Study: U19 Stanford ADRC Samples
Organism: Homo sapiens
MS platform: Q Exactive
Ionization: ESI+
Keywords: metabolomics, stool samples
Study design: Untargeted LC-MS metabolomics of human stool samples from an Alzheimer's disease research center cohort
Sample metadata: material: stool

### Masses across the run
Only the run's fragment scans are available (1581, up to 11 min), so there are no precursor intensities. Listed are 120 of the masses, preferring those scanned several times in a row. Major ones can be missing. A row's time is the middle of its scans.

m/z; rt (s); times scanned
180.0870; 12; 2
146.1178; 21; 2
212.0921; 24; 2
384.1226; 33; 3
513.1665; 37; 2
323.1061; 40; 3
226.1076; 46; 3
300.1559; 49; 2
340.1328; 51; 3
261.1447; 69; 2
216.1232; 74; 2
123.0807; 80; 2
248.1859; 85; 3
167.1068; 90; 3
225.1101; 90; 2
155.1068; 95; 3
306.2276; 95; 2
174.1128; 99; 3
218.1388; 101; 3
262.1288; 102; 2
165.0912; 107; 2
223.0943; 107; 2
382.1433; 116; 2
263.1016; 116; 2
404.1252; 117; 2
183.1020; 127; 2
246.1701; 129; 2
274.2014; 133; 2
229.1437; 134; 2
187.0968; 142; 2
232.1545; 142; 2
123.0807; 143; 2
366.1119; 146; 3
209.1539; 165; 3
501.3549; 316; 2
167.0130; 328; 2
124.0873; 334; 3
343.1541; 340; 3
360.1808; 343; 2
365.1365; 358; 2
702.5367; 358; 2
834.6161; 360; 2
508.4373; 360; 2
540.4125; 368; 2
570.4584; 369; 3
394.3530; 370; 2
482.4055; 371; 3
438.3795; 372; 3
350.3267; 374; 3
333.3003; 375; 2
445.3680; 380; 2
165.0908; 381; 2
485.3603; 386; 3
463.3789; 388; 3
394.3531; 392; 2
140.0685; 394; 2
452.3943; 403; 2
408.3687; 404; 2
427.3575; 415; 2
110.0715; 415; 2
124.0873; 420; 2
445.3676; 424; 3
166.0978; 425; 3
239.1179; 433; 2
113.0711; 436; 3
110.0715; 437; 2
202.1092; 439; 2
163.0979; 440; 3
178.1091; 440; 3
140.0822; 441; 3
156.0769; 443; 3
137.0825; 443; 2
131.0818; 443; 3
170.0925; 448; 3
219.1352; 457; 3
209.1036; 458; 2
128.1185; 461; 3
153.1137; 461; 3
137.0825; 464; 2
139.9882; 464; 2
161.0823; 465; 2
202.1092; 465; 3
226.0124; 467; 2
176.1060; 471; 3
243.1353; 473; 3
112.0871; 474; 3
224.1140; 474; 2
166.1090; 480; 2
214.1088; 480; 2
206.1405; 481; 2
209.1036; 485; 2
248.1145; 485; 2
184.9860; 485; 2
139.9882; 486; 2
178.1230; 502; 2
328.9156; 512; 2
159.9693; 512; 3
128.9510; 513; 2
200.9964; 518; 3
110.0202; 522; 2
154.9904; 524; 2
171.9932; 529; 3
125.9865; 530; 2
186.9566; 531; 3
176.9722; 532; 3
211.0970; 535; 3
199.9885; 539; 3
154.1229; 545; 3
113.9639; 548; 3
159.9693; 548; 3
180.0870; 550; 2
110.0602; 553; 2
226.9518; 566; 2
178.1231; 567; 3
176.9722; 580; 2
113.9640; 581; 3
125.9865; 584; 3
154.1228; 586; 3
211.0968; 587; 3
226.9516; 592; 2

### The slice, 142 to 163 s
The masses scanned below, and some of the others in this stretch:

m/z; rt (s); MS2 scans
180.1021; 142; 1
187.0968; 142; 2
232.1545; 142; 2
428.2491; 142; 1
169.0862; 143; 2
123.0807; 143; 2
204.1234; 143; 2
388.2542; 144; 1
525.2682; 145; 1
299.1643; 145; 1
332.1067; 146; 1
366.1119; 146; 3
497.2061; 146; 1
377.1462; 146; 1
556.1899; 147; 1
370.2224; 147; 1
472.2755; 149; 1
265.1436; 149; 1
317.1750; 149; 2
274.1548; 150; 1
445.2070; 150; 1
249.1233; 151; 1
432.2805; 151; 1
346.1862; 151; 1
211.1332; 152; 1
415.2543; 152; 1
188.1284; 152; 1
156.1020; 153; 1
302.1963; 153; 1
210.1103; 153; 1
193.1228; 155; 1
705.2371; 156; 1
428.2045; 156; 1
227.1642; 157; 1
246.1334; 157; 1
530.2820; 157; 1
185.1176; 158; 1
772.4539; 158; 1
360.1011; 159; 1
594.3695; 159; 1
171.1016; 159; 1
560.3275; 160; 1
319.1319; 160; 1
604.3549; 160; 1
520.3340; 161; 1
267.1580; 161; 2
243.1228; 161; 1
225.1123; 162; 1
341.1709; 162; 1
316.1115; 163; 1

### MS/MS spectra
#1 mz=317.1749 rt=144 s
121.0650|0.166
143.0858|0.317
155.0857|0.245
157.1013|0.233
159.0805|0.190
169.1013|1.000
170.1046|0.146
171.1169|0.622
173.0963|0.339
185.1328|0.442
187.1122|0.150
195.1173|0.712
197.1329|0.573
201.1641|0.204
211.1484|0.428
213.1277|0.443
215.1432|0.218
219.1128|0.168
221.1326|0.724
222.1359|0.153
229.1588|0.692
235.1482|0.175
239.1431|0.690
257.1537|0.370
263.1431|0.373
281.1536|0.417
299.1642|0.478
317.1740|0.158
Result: The ion is C19H25O4+.
Assigned peaks: 121.0650 = C8H9O+; 143.0858 = C11H11+; 155.0857 = C12H11+; 157.1013 = C12H13+; 159.0805 = C11H11O+; 169.1013 = C13H13+; 171.1169 = C13H15+; 173.0963 = C12H13O+; 185.1328 = C14H17+; 187.1122 = C13H15O+; 195.1173 = C15H15+; 197.1329 = C15H17+; 201.1641 = C15H21+; 211.1484 = C16H19+; 213.1277 = C15H17O+; 215.1432 = C15H19O+; 221.1326 = C17H17+; 229.1588 = C16H21O+ (C3H4O3 lost); 235.1482 = C18H19+; 239.1431 = C17H19O+ (C2H6O3 lost); 257.1537 = C17H21O2+ (C2H4O2 lost); 263.1431 = C19H19O+ (3 H2O lost); 281.1536 = C19H21O2+ (2 H2O lost); 299.1642 = C19H23O3+ (H2O lost); 317.1740 = precursor

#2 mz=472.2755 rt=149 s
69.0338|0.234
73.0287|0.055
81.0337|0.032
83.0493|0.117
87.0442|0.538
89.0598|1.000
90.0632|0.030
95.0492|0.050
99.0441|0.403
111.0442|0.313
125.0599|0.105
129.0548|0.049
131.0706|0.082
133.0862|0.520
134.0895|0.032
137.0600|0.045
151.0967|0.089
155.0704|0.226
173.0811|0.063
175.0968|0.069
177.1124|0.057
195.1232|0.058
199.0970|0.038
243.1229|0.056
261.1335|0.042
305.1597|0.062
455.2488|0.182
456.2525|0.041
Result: Likely formula C20H38O11 ([M+NH4]+, ion C20H42NO11+).
Assigned peaks: 69.0338 = C4H5O+; 73.0287 = C3H5O2+; 83.0493 = C5H7O+; 87.0442 = C4H7O2+; 89.0598 = C4H9O2+; 95.0492 = C6H7O+; 99.0441 = C5H7O2+; 111.0442 = C6H7O2+; 125.0599 = C7H9O2+; 129.0548 = C6H9O3+; 131.0706 = C6H11O3+; 133.0862 = C6H13O3+; 137.0600 = C8H9O2+; 151.0967 = C6H15O4+; 155.0704 = C8H11O3+; 173.0811 = C8H13O4+; 175.0968 = C8H15O4+; 177.1124 = C8H17O4+; 195.1232 = C8H19O5+; 243.1229 = C12H19O5+; 455.2488 = C20H39O11+ (NH3 lost)
Possible structures for C20H38O11 [M+NH4]+ (probability): 0.12 OCCOCCOCCOCCOC1COC2C(OCCOCCOCCO)COC12 (in silico); 0.03 OCCOCCOCCOCCOC=COC=COCCOCCOCCOCCO (in silico); 0.85 not listed

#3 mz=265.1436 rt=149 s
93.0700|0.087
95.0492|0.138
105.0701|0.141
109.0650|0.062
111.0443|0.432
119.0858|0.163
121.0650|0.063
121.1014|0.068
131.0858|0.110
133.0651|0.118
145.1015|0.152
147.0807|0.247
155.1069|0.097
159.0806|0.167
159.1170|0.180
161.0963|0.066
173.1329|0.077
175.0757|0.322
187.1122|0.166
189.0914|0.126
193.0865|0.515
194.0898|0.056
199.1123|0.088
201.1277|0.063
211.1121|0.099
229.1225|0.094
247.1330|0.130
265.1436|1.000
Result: The ion is C15H21O4+.
Assigned peaks: 93.0700 = C7H9+; 95.0492 = C6H7O+; 105.0701 = C8H9+; 109.0650 = C7H9O+; 111.0443 = C6H7O2+; 119.0858 = C9H11+; 121.0650 = C8H9O+; 121.1014 = C9H13+; 131.0858 = C10H11+; 133.0651 = C9H9O+; 145.1015 = C11H13+; 147.0807 = C10H11O+; 155.1069 = C9H15O2+; 159.0806 = C11H11O+; 159.1170 = C12H15+; 161.0963 = C11H13O+; 173.1329 = C13H17+ (C2H4O4 lost); 175.0757 = C11H11O2+ (C4H10O2 lost); 187.1122 = C13H15O+ (C2H6O3 lost); 189.0914 = C12H13O2+ (C3H8O2 lost); 193.0865 = C11H13O3+ (C4H8O lost); 199.1123 = C14H15O+; 201.1277 = C14H17O+ (CH2O2 + H2O lost); 211.1121 = C15H15O+ (3 H2O lost); 229.1225 = C15H17O2+ (2 H2O lost); 247.1330 = C15H19O3+ (H2O lost); 265.1436 = precursor

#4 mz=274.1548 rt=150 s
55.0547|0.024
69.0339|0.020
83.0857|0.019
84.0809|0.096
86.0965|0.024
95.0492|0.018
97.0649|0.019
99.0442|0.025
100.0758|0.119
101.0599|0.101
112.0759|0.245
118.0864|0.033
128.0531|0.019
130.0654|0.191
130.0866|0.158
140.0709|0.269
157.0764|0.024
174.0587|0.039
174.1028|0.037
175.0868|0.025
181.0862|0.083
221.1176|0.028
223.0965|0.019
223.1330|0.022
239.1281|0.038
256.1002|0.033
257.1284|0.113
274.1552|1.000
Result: The ion is C15H20N3O2+.
Assigned peaks: 55.0547 = C4H7+; 69.0339 = C4H5O+; 83.0857 = C6H11+; 84.0809 = C5H10N+; 86.0965 = C5H12N+; 95.0492 = C6H7O+; 97.0649 = C6H9O+; 99.0442 = C5H7O2+; 100.0758 = C5H10NO+; 101.0599 = C5H9O2+; 112.0759 = C6H10NO+; 118.0864 = C5H12NO2+; 130.0654 = C9H8N+; 130.0866 = C6H12NO2+; 140.0709 = C7H10NO2+; 157.0764 = C10H9N2+; 174.1028 = C10H12N3+; 175.0868 = C10H11N2O+ (C5H9NO lost); 257.1284 = C15H17N2O2+ (NH3 lost); 274.1552 = precursor

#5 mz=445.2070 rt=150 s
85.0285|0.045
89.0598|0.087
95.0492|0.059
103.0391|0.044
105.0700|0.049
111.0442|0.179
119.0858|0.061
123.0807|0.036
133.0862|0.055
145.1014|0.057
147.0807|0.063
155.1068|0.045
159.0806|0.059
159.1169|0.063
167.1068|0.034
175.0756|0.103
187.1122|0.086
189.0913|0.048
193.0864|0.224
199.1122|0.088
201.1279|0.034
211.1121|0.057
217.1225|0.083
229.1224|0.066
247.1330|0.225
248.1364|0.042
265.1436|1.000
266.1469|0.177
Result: C21H32O10, [M+H]+, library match (level 2). SMILES CC(C=CC1(O)C2(C)COC1(C)CC(OC1OC(CO)C(O)C(O)C1O)C2)=CC(=O)O A positional isomer or stereoisomer could give the same spectrum. Class: Lipids and lipid-like molecules > Prenol lipids.
Assigned peaks: 85.0285 = C4H5O2+; 95.0492 = C6H7O+; 105.0700 = C8H9+; 111.0442 = C6H7O2+; 119.0858 = C9H11+; 123.0807 = C8H11O+; 145.1014 = C11H13+; 147.0807 = C10H11O+; 159.0806 = C11H11O+; 159.1169 = C12H15+; 175.0756 = C11H11O2+; 187.1122 = C13H15O+; 189.0913 = C12H13O2+; 193.0864 = C11H13O3+; 199.1122 = C14H15O+; 201.1279 = C14H17O+; 211.1121 = C15H15O+; 217.1225 = C14H17O2+; 229.1224 = C15H17O2+; 247.1330 = C15H19O3+; 265.1436 = C15H21O4+

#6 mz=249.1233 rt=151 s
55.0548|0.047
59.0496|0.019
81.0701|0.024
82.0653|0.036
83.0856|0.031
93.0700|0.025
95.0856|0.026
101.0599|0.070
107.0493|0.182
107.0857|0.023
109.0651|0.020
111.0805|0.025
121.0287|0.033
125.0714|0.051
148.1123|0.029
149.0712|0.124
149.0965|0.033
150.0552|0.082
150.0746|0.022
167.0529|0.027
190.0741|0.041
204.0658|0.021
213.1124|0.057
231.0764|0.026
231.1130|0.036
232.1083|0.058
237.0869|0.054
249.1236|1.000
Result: Tentative composition C13H17N2O3+.
Assigned peaks: 55.0548 = C4H7+; 59.0496 = C3H7O+; 81.0701 = C6H9+; 82.0653 = C5H8N+; 83.0856 = C6H11+; 93.0700 = C7H9+; 95.0856 = C7H11+; 101.0599 = C5H9O2+; 107.0493 = C7H7O+; 107.0857 = C8H11+; 109.0651 = C7H9O+; 111.0805 = C7H11O+; 121.0287 = C7H5O2+; 125.0714 = C6H9N2O+; 148.1123 = C10H14N+; 149.0712 = C8H9N2O+; 149.0965 = C10H13O+; 150.0552 = C8H8NO2+ (C5H9NO lost); 190.0741 = C10H10N2O2+•; 204.0658 = C11H10NO3+ (C2H7N lost); 231.1130 = C13H15N2O2+ (H2O lost); 249.1236 = precursor

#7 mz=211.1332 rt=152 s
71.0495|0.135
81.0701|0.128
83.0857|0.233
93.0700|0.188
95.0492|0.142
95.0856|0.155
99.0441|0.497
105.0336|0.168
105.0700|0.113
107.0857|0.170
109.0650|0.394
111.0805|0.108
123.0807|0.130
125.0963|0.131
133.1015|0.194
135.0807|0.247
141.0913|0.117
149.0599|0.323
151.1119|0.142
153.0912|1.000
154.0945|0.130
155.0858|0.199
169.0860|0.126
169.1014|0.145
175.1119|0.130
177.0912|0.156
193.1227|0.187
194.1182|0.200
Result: The ion is C12H19O3+.
Assigned peaks: 71.0495 = C4H7O+; 81.0701 = C6H9+; 83.0857 = C6H11+; 93.0700 = C7H9+; 95.0492 = C6H7O+; 95.0856 = C7H11+; 99.0441 = C5H7O2+; 105.0336 = C7H5O+; 105.0700 = C8H9+; 107.0857 = C8H11+; 109.0650 = C7H9O+; 111.0805 = C7H11O+; 123.0807 = C8H11O+ (C4H8O2 lost); 125.0963 = C8H13O+ (C4H6O2 lost); 133.1015 = C10H13+ (C2H6O3 lost); 135.0807 = C9H11O+ (C3H8O2 lost); 141.0913 = C8H13O2+ (C4H6O lost); 149.0599 = C9H9O2+; 151.1119 = C10H15O+ (C2H4O2 lost); 153.0912 = C9H13O2+ (C3H6O lost); 169.0860 = C9H13O3+ (C3H6 lost); 175.1119 = C12H15O+ (2 H2O lost); 177.0912 = C11H13O2+; 193.1227 = C12H17O2+ (H2O lost)

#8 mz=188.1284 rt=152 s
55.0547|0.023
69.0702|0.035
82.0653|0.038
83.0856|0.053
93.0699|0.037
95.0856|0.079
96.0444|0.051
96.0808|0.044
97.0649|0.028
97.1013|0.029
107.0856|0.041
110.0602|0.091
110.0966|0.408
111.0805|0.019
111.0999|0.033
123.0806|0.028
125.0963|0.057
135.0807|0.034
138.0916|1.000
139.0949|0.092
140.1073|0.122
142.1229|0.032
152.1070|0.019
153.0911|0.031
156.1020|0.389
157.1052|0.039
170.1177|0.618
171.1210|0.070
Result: Likely formula C9H17NO3 ([M+H]+, ion C9H18NO3+).
Assigned peaks: 83.0856 = C6H11+; 95.0856 = C7H11+ (C2H7NO3 lost); 96.0444 = C5H6NO+; 96.0808 = C6H10N+ (C3H8O3 lost); 107.0856 = C8H11+; 110.0602 = C6H8NO+; 110.0966 = C7H12N+ (C2H6O3 lost); 125.0963 = C8H13O+ (CH5NO2 lost); 138.0916 = C8H12NO+; 140.1073 = C8H14NO+ (CH4O2 lost); 156.1020 = C8H14NO2+ (CH4O lost); 170.1177 = C9H16NO2+ (H2O lost)

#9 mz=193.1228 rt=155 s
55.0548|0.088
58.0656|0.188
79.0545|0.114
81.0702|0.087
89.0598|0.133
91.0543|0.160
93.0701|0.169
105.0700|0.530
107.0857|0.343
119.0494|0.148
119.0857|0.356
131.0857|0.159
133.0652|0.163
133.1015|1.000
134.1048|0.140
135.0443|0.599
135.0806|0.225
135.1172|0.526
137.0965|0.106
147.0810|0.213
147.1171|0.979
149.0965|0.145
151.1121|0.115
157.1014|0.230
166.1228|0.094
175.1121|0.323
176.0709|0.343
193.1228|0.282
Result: The ion is C12H17O2+.
Assigned peaks: 55.0548 = C4H7+; 79.0545 = C6H7+; 81.0702 = C6H9+; 91.0543 = C7H7+; 93.0701 = C7H9+; 105.0700 = C8H9+ (C4H8O2 lost); 107.0857 = C8H11+ (C4H6O2 lost); 119.0494 = C8H7O+ (C4H10O lost); 119.0857 = C9H11+ (C3H6O2 lost); 131.0857 = C10H11+ (C2H6O2 lost); 133.0652 = C9H9O+ (C3H8O lost); 133.1015 = C10H13+ (C2H4O2 lost); 135.0443 = C8H7O2+ (C4H10 lost); 135.0806 = C9H11O+ (C3H6O lost); 135.1172 = C10H15+ (C2H2O2 lost); 137.0965 = C9H13O+ (C3H4O lost); 147.0810 = C10H11O+ (C2H6O lost); 147.1171 = C11H15+ (CH2O2 lost); 149.0965 = C10H13O+ (C2H4O lost); 151.1121 = C10H15O+ (C2H2O lost); 157.1014 = C12H13+ (2 H2O lost); 175.1121 = C12H15O+ (H2O lost); 193.1228 = precursor

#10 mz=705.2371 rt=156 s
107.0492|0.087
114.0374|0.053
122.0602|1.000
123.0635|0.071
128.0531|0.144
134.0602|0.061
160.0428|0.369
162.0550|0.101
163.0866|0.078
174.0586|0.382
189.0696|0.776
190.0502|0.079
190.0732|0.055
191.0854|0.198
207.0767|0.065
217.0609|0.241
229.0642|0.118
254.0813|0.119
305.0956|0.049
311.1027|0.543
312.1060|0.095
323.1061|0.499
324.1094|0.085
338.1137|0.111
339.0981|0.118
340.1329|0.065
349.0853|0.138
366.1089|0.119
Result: [M+H]+ of C31H40N6O9S2; a weak lead is CC1(C)SC(CNC(=O)C(NC(=O)C(NC(=O)C(N)c2ccc(O)cc2)C2NC(C(=O)O)C(C)(C)S2)c2ccc(O)cc2)NC1C(=O)O or something close to it. Class: Carboxylic acids and derivatives.
Assigned peaks: 107.0492 = C7H7O+; 114.0374 = C5H8NS+; 122.0602 = C7H8NO+; 128.0531 = C6H10NS+; 134.0602 = C8H8NO+; 160.0428 = C6H10NO2S+; 162.0550 = C9H8NO2+; 163.0866 = C9H11N2O+; 174.0586 = C7H12NO2S+; 190.0502 = C10H8NO3+; 207.0767 = C10H11N2O3+
Possible structures for C31H40N6O9S2 [M+H]+ (probability): 0.38 CC1(C)SC(CNC(=O)C(NC(=O)C(NC(=O)C(N)c2ccc(O)cc2)C2NC(C(=O)O)C(C)(C)S2)c2ccc(O)cc2)NC1C(=O)O; 0.62 not listed

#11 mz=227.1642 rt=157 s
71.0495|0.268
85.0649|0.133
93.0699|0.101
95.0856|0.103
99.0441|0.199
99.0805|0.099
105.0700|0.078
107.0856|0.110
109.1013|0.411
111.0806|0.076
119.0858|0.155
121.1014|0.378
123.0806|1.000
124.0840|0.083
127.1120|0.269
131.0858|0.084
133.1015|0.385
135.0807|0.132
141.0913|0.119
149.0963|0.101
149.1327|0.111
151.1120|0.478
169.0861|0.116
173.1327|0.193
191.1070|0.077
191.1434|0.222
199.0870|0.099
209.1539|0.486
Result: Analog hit: 7-methylidene-10-oxo-4-propan-2-ylundec-5-enoic acid | C=C(C=CC(CCC(=O)O)C(C)C)CCC(C)=O | [M+H]+ | delta -26.0157 | -C2H2. Ion C13H23O3+, neutral C13H22O3. The link is tentative.
Assigned peaks: 71.0495 = C4H7O+; 85.0649 = C5H9O+; 93.0699 = C7H9+; 95.0856 = C7H11+; 99.0441 = C5H7O2+; 105.0700 = C8H9+; 107.0856 = C8H11+; 109.1013 = C8H13+; 111.0806 = C7H11O+; 119.0858 = C9H11+; 121.1014 = C9H13+; 123.0806 = C8H11O+; 127.1120 = C8H15O+; 131.0858 = C10H11+; 133.1015 = C10H13+; 141.0913 = C8H13O2+ (C5H10O lost); 149.0963 = C10H13O+; 149.1327 = C11H17+ (C2H6O3 lost); 151.1120 = C10H15O+ (C3H8O2 lost); 173.1327 = C13H17+ (3 H2O lost); 191.1434 = C13H19O+ (2 H2O lost); 209.1539 = C13H21O2+ (H2O lost)

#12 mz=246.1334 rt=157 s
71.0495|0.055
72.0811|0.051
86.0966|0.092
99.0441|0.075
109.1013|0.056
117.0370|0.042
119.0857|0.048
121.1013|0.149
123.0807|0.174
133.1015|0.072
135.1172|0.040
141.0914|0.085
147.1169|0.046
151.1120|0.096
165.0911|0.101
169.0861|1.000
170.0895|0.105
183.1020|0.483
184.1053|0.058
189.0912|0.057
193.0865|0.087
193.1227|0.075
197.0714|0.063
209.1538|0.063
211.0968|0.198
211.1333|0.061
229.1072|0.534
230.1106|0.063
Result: The ion is C11H20NO5+.
Assigned peaks: 71.0495 = C4H7O+; 99.0441 = C5H7O2+; 109.1013 = C8H13+; 119.0857 = C9H11+; 121.1013 = C9H13+; 123.0807 = C8H11O+; 133.1015 = C10H13+; 141.0914 = C8H13O2+; 151.1120 = C10H15O+ (CH5NO4 lost); 165.0911 = C10H13O2+; 169.0861 = C9H13O3+ (C2H7NO2 lost); 183.1020 = C10H15O3+ (CH5NO2 lost); 193.0865 = C11H13O3+ (2 H2O + NH3 lost); 211.0968 = C11H15O4+ (H2O + NH3 lost); 229.1072 = C11H17O5+ (NH3 lost)

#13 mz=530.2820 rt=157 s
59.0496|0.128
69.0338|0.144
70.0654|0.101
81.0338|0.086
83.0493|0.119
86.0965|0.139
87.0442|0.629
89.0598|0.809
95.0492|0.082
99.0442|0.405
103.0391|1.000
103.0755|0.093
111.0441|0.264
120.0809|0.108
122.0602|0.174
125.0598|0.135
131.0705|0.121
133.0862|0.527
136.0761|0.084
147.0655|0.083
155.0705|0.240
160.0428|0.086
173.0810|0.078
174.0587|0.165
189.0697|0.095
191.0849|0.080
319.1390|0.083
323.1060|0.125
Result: Likely formula C22H40O13 ([M+NH4]+, ion C22H44NO13+).
Assigned peaks: 59.0496 = C3H7O+; 69.0338 = C4H5O+; 81.0338 = C5H5O+; 83.0493 = C5H7O+; 87.0442 = C4H7O2+; 89.0598 = C4H9O2+; 95.0492 = C6H7O+; 99.0442 = C5H7O2+; 103.0391 = C4H7O3+; 103.0755 = C5H11O2+; 111.0441 = C6H7O2+; 125.0598 = C7H9O2+; 131.0705 = C6H11O3+; 133.0862 = C6H13O3+; 147.0655 = C6H11O4+; 155.0705 = C8H11O3+; 173.0810 = C8H13O4+; 189.0697 = C15H9+; 191.0849 = C15H11+

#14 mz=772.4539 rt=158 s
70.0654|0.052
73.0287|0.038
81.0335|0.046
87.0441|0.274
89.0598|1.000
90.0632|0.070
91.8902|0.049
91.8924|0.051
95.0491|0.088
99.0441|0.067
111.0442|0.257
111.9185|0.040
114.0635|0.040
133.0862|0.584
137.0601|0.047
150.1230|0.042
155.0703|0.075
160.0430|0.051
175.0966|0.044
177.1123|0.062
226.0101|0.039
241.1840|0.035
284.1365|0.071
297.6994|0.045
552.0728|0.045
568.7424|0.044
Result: Fragments with one fitting formula: 155.0703 C8H11O3+, 133.0862 C6H13O3+, 111.0442 C6H7O2+, 99.0441 C5H7O2+, 95.0491 C6H7O+, 89.0598 C4H9O2+, 87.0441 C4H7O2+, 70.0654 C4H8N+.

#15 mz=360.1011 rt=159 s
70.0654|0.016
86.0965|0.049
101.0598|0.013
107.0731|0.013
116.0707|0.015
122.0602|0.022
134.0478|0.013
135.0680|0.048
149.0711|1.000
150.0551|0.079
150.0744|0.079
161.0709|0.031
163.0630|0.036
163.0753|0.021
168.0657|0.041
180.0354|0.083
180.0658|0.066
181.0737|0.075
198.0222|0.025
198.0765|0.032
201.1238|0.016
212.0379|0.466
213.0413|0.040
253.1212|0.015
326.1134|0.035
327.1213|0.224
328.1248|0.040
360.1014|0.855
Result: C17H17N3O4S, seen as [M+H]+. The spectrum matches Omeprazole sulfide 5-carboxylic acid, c1(CSc2nc3cc(OC)ccc3[nH]2)ncc(C(=O)O)c(OC)c1C (MSI level 2).
Assigned peaks: 122.0602 = C7H8NO+; 149.0711 = C8H9N2O+; 150.0551 = C8H8NO2+; 161.0709 = C9H9N2O+; 180.0658 = C9H10NO3+; 212.0379 = C9H10NO3S+; 326.1134 = C17H16N3O4+ (H2S lost); 327.1213 = C17H17N3O4+•; 360.1014 = precursor

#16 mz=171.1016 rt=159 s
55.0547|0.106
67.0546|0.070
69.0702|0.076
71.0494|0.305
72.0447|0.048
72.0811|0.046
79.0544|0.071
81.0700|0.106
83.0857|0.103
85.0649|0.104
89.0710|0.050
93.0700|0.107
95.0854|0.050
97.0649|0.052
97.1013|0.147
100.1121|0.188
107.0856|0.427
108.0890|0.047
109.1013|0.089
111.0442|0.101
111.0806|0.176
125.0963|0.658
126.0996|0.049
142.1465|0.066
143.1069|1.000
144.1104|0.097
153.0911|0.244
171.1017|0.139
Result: The ion is C9H15O3+.
Assigned peaks: 55.0547 = C4H7+; 67.0546 = C5H7+; 69.0702 = C5H9+; 71.0494 = C4H7O+; 79.0544 = C6H7+ (C3H8O3 lost); 81.0700 = C6H9+ (C3H6O3 lost); 83.0857 = C6H11+ (C3H4O3 lost); 85.0649 = C5H9O+ (C4H6O2 lost); 93.0700 = C7H9+ (C2H6O3 lost); 95.0854 = C7H11+ (C2H4O3 lost); 97.0649 = C6H9O+ (C3H6O2 lost); 97.1013 = C7H13+ (C2H2O3 lost); 107.0856 = C8H11+ (CH2O2 + H2O lost); 109.1013 = C8H13+ (CH2O3 lost); 111.0442 = C6H7O2+ (C3H8O lost); 111.0806 = C7H11O+ (C2H4O2 lost); 125.0963 = C8H13O+ (CH2O2 lost); 143.1069 = C8H15O2+ (CO lost); 153.0911 = C9H13O2+ (H2O lost); 171.1017 = precursor

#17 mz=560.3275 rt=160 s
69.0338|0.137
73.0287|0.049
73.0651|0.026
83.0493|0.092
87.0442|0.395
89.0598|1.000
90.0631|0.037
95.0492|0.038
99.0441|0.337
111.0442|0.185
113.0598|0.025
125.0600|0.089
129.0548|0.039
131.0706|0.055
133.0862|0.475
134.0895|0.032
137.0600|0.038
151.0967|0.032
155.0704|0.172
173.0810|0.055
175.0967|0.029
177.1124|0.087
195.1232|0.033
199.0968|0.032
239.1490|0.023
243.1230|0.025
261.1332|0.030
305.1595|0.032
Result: Likely formula C24H46O13 ([M+NH4]+, ion C24H50NO13+).
Assigned peaks: 69.0338 = C4H5O+; 73.0287 = C3H5O2+; 83.0493 = C5H7O+; 87.0442 = C4H7O2+; 89.0598 = C4H9O2+; 99.0441 = C5H7O2+; 111.0442 = C6H7O2+; 125.0600 = C7H9O2+; 131.0706 = C6H11O3+; 133.0862 = C6H13O3+; 155.0704 = C8H11O3+; 173.0810 = C8H13O4+; 177.1124 = C8H17O4+

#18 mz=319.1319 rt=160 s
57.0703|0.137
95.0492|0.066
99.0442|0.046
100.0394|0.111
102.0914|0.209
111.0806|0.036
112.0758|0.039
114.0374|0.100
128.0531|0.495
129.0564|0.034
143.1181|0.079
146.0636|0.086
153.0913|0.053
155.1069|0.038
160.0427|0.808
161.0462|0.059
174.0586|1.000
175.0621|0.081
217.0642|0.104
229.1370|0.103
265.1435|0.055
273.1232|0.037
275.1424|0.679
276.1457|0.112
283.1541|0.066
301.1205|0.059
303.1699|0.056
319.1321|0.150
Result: Likely formula C13H22N2O5S ([M+H]+, ion C13H23N2O5S+).
Assigned peaks: 57.0703 = C4H9+; 95.0492 = C6H7O+; 99.0442 = C5H7O2+; 100.0394 = C4H6NO2+; 102.0914 = C5H12NO+; 114.0374 = C5H8NS+; 128.0531 = C6H10NS+; 143.1181 = C7H15N2O+; 146.0636 = C6H12NOS+; 153.0913 = C9H13O2+; 160.0427 = C6H10NO2S+; 174.0586 = C7H12NO2S+; 217.0642 = C8H13N2O3S+; 229.1370 = C11H21N2OS+ (C2H2O4 lost); 275.1424 = C12H23N2O3S+ (CO2 lost); 319.1321 = precursor

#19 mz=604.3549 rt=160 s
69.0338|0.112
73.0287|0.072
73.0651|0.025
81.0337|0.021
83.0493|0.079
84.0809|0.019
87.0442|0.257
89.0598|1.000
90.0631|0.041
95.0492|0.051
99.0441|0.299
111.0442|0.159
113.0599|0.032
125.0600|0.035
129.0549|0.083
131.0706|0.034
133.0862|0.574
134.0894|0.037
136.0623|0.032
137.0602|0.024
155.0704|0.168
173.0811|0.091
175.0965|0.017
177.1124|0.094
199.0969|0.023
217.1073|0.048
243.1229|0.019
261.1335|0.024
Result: Likely formula C26H50O14 ([M+NH4]+, ion C26H54NO14+).
Assigned peaks: 69.0338 = C4H5O+; 73.0287 = C3H5O2+; 83.0493 = C5H7O+; 87.0442 = C4H7O2+; 89.0598 = C4H9O2+; 95.0492 = C6H7O+; 99.0441 = C5H7O2+; 111.0442 = C6H7O2+; 129.0549 = C6H9O3+; 133.0862 = C6H13O3+; 155.0704 = C8H11O3+; 173.0811 = C8H13O4+; 177.1124 = C8H17O4+; 217.1073 = C10H17O5+

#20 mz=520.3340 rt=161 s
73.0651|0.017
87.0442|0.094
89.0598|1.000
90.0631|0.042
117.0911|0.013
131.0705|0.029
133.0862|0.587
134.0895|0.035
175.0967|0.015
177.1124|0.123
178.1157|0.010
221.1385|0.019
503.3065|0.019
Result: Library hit: undecaethylene glycol; C22H46O12; [M+NH4]+; OCCOCCOCCOCCOCCOCCOCCOCCOCCOCCOCCO. (Organic oxygen compounds > Organooxygen compounds).
Assigned peaks: 73.0651 = C4H9O+; 87.0442 = C4H7O2+; 89.0598 = C4H9O2+; 131.0705 = C6H11O3+; 133.0862 = C6H13O3+; 175.0967 = C8H15O4+; 177.1124 = C8H17O4+; 221.1385 = C10H21O5+; 503.3065 = C22H47O12+ (NH3 lost)

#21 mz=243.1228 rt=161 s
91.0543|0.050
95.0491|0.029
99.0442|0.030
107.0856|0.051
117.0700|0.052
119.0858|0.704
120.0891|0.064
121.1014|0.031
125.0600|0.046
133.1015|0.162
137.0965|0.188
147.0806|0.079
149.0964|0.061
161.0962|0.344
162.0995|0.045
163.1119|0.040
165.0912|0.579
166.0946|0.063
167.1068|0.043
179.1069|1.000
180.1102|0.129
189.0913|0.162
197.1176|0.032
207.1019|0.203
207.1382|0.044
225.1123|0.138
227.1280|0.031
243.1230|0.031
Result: Likely formula C12H18O5 ([M+H]+, ion C12H19O5+).
Assigned peaks: 91.0543 = C7H7+; 107.0856 = C8H11+; 117.0700 = C9H9+; 119.0858 = C9H11+; 125.0600 = C7H9O2+; 133.1015 = C10H13+; 137.0965 = C9H13O+; 147.0806 = C10H11O+; 149.0964 = C10H13O+ (C2H6O4 lost); 161.0962 = C11H13O+; 165.0912 = C10H13O2+ (C2H6O3 lost); 167.1068 = C10H15O2+ (C2H4O3 lost); 179.1069 = C11H15O2+ (CH2O2 + H2O lost); 189.0913 = C12H13O2+ (3 H2O lost); 207.1019 = C12H15O3+ (2 H2O lost); 225.1123 = C12H17O4+ (H2O lost); 243.1230 = precursor

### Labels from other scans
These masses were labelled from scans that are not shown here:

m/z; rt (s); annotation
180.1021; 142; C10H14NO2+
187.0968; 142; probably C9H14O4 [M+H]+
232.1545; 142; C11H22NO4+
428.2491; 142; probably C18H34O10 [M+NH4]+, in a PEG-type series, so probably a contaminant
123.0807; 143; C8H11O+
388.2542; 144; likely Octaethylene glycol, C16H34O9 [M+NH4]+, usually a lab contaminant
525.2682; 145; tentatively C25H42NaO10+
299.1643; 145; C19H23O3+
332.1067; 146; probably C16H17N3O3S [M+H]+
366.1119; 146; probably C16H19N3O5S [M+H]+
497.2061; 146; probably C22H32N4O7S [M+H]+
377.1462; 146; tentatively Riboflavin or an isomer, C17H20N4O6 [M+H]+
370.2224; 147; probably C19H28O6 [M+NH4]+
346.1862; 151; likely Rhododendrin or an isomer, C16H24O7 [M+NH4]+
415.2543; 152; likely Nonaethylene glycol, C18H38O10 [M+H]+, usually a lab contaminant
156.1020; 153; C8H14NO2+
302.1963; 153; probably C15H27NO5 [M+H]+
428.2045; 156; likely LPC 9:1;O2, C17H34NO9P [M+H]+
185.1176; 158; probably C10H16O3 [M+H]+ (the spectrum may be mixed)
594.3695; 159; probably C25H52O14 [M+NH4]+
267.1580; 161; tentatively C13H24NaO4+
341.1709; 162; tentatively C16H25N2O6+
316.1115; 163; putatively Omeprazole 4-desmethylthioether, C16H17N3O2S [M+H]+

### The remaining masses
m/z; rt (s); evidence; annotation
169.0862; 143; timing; probably [M+H-H2O]+ of the molecule that gives 187.0968 (C9H14O4)
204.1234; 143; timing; probably [M+NH4]+ of the molecule that gives 187.0968 (C9H14O4)
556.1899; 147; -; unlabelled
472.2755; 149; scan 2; probably C20H38O11 [M+NH4]+, in a PEG-type series, so probably a contaminant
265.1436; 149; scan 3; C15H21O4+
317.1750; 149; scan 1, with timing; probably [M+H-2H2O]+ of the molecule that gives 370.2224 (C19H28O6)
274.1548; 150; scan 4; C15H20N3O2+
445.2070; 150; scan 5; putatively CC(C=CC1(O)C2(C)COC1(C)CC(OC1OC(CO)C(O)C(O)C1O)C2)=CC(=O)O or an isomer, C21H32O10 [M+H]+
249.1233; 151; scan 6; tentatively C13H17N2O3+
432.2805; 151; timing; probably [M+NH4]+ of the molecule that gives 415.2543 (likely Nonaethylene glycol), usually a lab contaminant
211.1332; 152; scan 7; C12H19O3+
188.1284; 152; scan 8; probably C9H17NO3 [M+H]+
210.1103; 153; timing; probably [M+Na]+ of the molecule that gives 188.1284 (C9H17NO3)
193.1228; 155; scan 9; C12H17O2+
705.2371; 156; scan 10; tentatively CC1(C)SC(CNC(=O)C(NC(=O)C(NC(=O)C(N)c2ccc(O)cc2)C2NC(C(=O)O)C(C)(C)S2)c2ccc(O)cc2)NC1C(=O)O or an isomer, C31H40N6O9S2 [M+H]+
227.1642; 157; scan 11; probably C13H22O3 [M+H]+
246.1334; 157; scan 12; C11H20NO5+
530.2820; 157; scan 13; probably C22H40O13 [M+NH4]+
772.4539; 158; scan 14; unlabelled
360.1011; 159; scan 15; putatively Omeprazole sulfide 5-carboxylic acid, C17H17N3O4S [M+H]+
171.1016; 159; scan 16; C9H15O3+
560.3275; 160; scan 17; probably C24H46O13 [M+NH4]+, in a PEG-type series, so probably a contaminant
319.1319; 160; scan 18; probably C13H22N2O5S [M+H]+
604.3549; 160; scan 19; probably C26H50O14 [M+NH4]+, in a PEG-type series, so probably a contaminant
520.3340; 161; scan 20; putatively undecaethylene glycol, C22H46O12 [M+NH4]+, usually a lab contaminant
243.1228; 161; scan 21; probably C12H18O5 [M+H]+
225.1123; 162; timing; probably [M+H-H2O]+ of the molecule that gives 243.1228 (C12H18O5)

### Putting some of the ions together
- At 142 s, 3 masses probably come from one molecule, C9H14O4: 187.0968 [M+H]+, 204.1234 [M+NH4]+ and 169.0862 [M+H-H2O]+.
- At 147 s, 2 masses probably come from one molecule, C19H28O6: 370.2224 [M+NH4]+ and 317.1750 [M+H-2H2O]+.
- At 152 s, 2 masses probably come from one molecule, likely Nonaethylene glycol (C18H38O10), usually a lab contaminant: 415.2543 [M+H]+ and 432.2805 [M+NH4]+.
- At 152 s, 2 masses probably come from one molecule, C9H17NO3: 188.1284 [M+H]+ and 210.1103 [M+Na]+.
- At 161 s, 2 masses probably come from one molecule, C12H18O5: 243.1228 [M+H]+ and 225.1123 [M+H-H2O]+.